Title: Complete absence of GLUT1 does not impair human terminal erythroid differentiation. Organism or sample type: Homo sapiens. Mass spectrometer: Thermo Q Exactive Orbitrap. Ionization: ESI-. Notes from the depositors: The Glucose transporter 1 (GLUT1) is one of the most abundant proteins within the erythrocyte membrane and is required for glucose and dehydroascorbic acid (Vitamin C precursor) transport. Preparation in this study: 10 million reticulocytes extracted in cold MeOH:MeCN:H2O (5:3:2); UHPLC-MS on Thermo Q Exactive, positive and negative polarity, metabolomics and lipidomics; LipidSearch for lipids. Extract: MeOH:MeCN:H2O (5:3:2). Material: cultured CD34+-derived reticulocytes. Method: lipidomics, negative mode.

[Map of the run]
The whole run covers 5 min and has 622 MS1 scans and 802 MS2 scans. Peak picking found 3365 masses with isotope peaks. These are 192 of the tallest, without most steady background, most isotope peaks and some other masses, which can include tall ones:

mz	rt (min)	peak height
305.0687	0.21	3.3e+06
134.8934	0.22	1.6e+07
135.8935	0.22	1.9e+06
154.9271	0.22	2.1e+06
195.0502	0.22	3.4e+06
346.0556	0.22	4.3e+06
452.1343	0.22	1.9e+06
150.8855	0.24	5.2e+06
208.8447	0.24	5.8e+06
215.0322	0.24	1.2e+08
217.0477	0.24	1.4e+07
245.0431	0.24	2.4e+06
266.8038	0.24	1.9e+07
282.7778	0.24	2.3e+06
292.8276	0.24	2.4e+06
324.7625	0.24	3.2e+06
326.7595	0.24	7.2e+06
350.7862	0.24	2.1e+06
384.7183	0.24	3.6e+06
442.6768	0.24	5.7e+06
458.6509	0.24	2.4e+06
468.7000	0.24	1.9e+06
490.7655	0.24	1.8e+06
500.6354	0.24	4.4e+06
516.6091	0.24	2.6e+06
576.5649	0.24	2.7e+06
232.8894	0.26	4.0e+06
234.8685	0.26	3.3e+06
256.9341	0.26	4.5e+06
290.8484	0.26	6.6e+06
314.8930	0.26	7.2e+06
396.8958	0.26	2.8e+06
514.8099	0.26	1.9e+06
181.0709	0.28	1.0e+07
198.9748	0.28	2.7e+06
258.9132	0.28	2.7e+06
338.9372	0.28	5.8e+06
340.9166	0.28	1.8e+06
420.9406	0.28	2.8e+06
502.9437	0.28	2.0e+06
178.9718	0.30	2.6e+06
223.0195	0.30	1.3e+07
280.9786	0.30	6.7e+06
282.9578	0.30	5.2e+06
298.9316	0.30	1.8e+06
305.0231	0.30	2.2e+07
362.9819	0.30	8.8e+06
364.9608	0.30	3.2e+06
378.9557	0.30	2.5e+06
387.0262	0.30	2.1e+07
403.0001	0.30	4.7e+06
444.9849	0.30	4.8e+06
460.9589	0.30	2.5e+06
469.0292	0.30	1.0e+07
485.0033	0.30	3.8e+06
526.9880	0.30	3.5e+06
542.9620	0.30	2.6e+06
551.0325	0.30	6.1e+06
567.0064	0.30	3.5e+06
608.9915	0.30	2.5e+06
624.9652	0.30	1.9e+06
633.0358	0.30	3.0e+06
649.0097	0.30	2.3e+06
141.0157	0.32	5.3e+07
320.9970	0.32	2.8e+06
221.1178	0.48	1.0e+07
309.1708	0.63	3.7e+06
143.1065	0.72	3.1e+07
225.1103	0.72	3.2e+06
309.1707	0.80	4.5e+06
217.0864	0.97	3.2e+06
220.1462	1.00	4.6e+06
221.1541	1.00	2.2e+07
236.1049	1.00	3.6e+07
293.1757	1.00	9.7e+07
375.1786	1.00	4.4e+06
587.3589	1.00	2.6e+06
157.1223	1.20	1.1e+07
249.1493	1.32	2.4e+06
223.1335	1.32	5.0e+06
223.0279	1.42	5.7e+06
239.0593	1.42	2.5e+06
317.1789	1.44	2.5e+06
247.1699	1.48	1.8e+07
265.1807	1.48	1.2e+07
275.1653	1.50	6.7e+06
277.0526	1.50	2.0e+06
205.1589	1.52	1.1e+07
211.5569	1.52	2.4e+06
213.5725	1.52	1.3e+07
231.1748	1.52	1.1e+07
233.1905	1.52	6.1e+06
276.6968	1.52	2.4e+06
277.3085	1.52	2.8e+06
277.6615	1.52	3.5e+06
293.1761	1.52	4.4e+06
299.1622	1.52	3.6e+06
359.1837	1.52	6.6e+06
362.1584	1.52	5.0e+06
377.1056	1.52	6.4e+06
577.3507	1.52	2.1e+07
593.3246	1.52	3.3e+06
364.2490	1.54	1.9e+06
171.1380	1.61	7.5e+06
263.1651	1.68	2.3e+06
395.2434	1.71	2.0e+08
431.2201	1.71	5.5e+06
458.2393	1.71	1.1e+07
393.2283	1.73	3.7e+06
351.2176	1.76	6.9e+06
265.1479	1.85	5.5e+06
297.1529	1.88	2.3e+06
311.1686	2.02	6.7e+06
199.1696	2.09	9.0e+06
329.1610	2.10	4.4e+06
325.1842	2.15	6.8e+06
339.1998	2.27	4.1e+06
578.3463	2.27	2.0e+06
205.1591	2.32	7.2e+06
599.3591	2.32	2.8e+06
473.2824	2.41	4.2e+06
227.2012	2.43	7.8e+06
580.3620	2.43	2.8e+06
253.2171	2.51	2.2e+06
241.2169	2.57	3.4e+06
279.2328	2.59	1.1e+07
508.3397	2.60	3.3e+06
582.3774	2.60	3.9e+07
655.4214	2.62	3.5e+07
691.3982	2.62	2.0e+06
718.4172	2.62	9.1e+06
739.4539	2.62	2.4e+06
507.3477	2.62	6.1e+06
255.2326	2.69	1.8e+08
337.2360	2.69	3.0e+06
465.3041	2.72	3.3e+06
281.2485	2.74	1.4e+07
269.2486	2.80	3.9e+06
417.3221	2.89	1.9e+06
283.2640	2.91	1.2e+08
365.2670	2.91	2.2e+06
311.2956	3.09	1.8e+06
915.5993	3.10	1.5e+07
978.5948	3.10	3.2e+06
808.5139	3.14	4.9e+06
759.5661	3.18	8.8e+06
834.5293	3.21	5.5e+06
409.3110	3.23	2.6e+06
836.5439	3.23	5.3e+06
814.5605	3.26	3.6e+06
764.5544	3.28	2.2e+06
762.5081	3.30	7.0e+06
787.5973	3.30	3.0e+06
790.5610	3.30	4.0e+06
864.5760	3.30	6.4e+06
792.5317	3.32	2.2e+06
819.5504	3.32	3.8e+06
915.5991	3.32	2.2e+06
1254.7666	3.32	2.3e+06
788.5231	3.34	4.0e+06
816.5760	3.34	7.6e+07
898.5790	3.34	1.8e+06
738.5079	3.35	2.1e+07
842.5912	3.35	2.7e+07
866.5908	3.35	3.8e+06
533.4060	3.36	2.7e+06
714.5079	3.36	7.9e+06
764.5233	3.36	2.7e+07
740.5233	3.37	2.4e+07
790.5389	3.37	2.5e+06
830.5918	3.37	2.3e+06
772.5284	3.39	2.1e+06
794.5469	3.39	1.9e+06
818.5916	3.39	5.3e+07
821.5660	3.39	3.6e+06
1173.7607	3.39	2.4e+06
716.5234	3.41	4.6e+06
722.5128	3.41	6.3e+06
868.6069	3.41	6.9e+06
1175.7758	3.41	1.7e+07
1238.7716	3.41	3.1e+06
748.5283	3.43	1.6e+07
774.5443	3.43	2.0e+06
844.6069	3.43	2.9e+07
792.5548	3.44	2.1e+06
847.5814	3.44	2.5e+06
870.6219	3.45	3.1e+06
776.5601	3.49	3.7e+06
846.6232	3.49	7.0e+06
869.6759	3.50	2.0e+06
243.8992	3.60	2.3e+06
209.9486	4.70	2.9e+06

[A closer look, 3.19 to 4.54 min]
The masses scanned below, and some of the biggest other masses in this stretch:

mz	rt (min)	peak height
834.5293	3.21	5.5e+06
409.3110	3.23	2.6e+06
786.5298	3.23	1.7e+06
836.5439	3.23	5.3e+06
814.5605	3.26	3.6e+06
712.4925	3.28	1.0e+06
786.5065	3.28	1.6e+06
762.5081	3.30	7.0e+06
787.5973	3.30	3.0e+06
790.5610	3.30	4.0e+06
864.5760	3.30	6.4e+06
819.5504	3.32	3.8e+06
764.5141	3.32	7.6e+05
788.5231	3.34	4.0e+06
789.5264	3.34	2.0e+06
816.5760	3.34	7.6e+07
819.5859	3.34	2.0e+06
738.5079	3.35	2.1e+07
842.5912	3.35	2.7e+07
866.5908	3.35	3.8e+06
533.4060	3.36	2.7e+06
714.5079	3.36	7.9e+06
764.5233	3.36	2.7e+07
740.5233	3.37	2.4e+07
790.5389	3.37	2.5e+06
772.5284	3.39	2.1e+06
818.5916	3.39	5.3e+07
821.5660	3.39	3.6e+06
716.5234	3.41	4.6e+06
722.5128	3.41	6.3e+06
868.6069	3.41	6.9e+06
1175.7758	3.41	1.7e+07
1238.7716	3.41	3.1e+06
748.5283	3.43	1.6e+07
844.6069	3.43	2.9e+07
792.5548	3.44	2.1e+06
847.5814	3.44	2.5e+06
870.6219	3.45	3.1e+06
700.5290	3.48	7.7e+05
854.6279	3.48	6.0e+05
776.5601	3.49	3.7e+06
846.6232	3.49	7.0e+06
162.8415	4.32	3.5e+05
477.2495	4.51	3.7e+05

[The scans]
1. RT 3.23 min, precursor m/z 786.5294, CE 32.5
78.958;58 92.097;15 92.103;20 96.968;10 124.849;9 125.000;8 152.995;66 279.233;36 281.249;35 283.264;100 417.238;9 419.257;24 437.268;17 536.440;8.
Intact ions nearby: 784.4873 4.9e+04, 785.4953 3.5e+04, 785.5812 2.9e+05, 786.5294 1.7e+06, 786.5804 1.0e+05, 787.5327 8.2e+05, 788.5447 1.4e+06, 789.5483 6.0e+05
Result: Ion C42H77NO10P-, likely [M-H]- of C42H78NO10P; structure open. Class: Glycerophospholipids.
Annotated peaks:
  125.000 = C2H6O4P-
  152.995 = C3H6O5P-
  283.264 = C18H35O2-
  417.238 = C21H38O6P-
  419.257 = C28H35O3-
  437.268 = C24H40NO4P-•

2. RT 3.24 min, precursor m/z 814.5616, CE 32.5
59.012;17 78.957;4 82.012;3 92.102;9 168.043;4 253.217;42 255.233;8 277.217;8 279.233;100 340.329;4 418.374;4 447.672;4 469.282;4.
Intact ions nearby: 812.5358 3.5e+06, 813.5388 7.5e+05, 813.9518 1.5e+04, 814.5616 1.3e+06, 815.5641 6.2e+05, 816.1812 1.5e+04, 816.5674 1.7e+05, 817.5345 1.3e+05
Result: Ion C44H81NO10P-, likely [M+CH3COO]- of C42H78NO8P; structure open. Class: Glycerophospholipids.

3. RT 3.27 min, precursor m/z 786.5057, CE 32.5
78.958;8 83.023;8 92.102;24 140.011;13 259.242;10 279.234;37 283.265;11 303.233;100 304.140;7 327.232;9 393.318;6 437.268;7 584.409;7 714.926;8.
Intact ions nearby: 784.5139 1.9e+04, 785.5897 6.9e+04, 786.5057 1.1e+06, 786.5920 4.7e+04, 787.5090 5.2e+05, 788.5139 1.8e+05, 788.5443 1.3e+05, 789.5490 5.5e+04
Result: Lipid: PE 20:4_20:4 (C45H74NO8P, [M-H]-).
Annotated peaks:
  140.011 = C2H7NO4P-
  259.242 = C19H31-
  437.268 = C28H37O4-

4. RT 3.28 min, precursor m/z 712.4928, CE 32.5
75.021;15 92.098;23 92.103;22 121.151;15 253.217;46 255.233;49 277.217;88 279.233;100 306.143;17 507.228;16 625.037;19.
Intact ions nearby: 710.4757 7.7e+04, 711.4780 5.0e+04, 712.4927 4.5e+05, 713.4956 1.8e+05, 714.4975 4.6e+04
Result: Tentative composition C39H71NO8P-. A better scan would help confirm this.
Annotated peaks:
  253.217 = C16H29O2-

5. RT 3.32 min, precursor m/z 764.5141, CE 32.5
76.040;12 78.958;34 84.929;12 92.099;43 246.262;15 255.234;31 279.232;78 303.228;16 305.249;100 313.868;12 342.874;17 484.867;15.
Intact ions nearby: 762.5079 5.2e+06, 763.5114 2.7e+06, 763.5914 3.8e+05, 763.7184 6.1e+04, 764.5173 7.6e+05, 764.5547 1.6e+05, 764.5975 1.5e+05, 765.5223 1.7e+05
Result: Tentative composition C43H73NO8P-. What was isolated is the M+2 isotope of that ion.

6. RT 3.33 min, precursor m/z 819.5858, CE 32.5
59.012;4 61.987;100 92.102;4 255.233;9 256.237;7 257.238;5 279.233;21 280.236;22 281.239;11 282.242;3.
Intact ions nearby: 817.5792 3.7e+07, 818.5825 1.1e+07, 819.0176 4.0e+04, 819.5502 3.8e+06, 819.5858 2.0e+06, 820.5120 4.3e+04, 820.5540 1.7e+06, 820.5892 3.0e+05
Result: Tentative composition C43H84N2O10P-. This ion alone may not settle the call. Much of the strong signal is not assigned to this ion. The spectrum may be mixed.

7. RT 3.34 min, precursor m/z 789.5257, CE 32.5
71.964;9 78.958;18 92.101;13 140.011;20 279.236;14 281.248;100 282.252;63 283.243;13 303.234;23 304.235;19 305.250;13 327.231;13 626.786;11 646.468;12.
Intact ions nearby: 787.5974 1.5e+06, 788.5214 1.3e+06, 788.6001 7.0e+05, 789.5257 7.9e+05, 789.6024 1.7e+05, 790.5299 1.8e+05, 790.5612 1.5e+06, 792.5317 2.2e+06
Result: Ion formula C45H75NO8P-; adduct and structure open. What was isolated is the M+1 isotope of that ion.

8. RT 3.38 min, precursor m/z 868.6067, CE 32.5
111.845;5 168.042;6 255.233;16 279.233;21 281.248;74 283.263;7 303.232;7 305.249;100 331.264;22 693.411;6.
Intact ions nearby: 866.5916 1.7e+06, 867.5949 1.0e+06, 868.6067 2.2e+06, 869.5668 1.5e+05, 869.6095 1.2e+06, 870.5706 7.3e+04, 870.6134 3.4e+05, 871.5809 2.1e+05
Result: Ion formula C48H87NO10P-; adduct and structure open.

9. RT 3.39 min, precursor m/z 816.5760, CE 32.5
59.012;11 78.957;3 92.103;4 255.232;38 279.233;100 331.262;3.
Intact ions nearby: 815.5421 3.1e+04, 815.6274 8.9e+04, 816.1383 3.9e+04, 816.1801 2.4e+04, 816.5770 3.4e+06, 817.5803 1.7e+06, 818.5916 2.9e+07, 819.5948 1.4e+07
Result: Tentative composition C44H83NO10P-. Class: Glycerophospholipids.
Annotated peaks:
  255.232 = C16H31O2-

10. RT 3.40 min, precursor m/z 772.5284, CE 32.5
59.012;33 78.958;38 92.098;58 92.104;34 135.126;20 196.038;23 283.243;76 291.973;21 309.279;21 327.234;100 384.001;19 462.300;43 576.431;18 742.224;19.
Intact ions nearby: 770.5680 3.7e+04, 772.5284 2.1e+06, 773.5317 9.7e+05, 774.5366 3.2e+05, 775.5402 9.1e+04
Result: Ion formula C45H75NO7P-; adduct and structure open.

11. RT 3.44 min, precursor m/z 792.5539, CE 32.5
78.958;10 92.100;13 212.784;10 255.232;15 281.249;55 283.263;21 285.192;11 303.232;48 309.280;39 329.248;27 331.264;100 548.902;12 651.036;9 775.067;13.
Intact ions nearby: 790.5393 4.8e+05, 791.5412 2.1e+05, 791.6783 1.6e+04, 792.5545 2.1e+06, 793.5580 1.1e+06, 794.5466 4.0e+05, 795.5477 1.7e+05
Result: Tentative composition C45H79NO8P-. A better scan would help confirm this.

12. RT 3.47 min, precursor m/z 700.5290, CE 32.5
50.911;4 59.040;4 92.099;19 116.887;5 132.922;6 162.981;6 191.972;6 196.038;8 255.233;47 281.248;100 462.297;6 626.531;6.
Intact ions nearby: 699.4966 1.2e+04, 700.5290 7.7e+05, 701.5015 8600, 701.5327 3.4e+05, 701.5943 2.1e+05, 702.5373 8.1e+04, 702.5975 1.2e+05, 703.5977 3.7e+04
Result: Ion formula C39H75NO7P-; adduct and structure open. A better scan would help confirm this.

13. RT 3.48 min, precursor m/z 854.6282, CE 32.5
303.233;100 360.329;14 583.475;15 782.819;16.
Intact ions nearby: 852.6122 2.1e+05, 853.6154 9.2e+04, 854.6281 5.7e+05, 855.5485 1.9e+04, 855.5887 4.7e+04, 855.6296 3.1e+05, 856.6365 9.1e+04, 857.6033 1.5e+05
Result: Ion formula C48H89NO9P-; adduct and structure open. A better scan would help confirm this.

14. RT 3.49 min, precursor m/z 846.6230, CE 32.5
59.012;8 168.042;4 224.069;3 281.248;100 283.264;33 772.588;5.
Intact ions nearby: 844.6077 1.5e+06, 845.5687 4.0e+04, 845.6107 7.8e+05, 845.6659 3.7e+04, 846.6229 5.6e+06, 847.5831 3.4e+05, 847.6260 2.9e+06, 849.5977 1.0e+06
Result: Ion C46H89NO10P-, likely [M+CH3COO]- of C44H86NO8P; structure open.

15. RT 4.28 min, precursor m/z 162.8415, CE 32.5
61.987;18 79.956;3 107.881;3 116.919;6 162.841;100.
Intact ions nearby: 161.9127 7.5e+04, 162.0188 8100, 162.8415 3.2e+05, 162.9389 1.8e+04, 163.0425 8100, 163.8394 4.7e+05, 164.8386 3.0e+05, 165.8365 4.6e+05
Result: Reads as inorganic or metal-containing ion.

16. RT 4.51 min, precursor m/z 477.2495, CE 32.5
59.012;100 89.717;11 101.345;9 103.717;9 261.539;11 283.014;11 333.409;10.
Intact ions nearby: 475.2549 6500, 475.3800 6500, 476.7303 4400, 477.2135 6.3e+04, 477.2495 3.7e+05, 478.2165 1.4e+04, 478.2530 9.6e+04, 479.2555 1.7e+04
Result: Tentative composition C26H37O8-. Much of the strong signal is not assigned to this ion.

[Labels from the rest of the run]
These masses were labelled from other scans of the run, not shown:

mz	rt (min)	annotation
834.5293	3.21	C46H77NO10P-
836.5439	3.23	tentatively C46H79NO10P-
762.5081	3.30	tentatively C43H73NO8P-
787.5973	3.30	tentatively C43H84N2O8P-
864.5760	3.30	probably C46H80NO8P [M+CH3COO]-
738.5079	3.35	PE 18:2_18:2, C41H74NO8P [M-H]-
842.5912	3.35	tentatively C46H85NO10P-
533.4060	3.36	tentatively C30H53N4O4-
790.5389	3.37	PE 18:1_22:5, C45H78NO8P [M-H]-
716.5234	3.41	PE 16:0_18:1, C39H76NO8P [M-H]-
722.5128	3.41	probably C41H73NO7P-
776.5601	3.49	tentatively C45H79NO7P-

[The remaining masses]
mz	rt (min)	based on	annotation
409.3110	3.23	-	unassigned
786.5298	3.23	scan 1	probably C42H78NO10P [M-H]-
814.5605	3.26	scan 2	probably C42H78NO8P [M+CH3COO]-
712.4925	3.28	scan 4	tentatively C39H71NO8P-
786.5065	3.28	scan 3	PE 20:4_20:4, C45H74NO8P [M-H]-
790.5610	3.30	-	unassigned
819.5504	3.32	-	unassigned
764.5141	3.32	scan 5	perhaps an isotope peak of C43H73NO8P-
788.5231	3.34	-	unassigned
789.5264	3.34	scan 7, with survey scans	probably an isotope peak of 788.5231
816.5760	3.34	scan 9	tentatively C44H83NO10P-
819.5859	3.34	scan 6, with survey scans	probably an isotope peak of 816.5760, and not the ion that its scan alone suggests
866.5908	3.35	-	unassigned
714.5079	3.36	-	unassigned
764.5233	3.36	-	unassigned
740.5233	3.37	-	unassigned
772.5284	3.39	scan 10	probably C45H75NO7P-
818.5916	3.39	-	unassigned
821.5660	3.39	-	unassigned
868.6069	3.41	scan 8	probably C48H87NO10P-
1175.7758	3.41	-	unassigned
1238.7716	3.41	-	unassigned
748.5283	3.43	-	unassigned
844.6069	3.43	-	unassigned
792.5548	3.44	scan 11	tentatively C45H79NO8P-
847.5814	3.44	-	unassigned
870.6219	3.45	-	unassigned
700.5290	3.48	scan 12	probably C39H75NO7P-
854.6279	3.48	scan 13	probably C48H89NO9P-
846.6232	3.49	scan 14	probably C44H86NO8P [M+CH3COO]-
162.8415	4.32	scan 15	probably an inorganic or metal-containing ion
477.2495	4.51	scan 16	tentatively C26H37O8- (the spectrum may be mixed)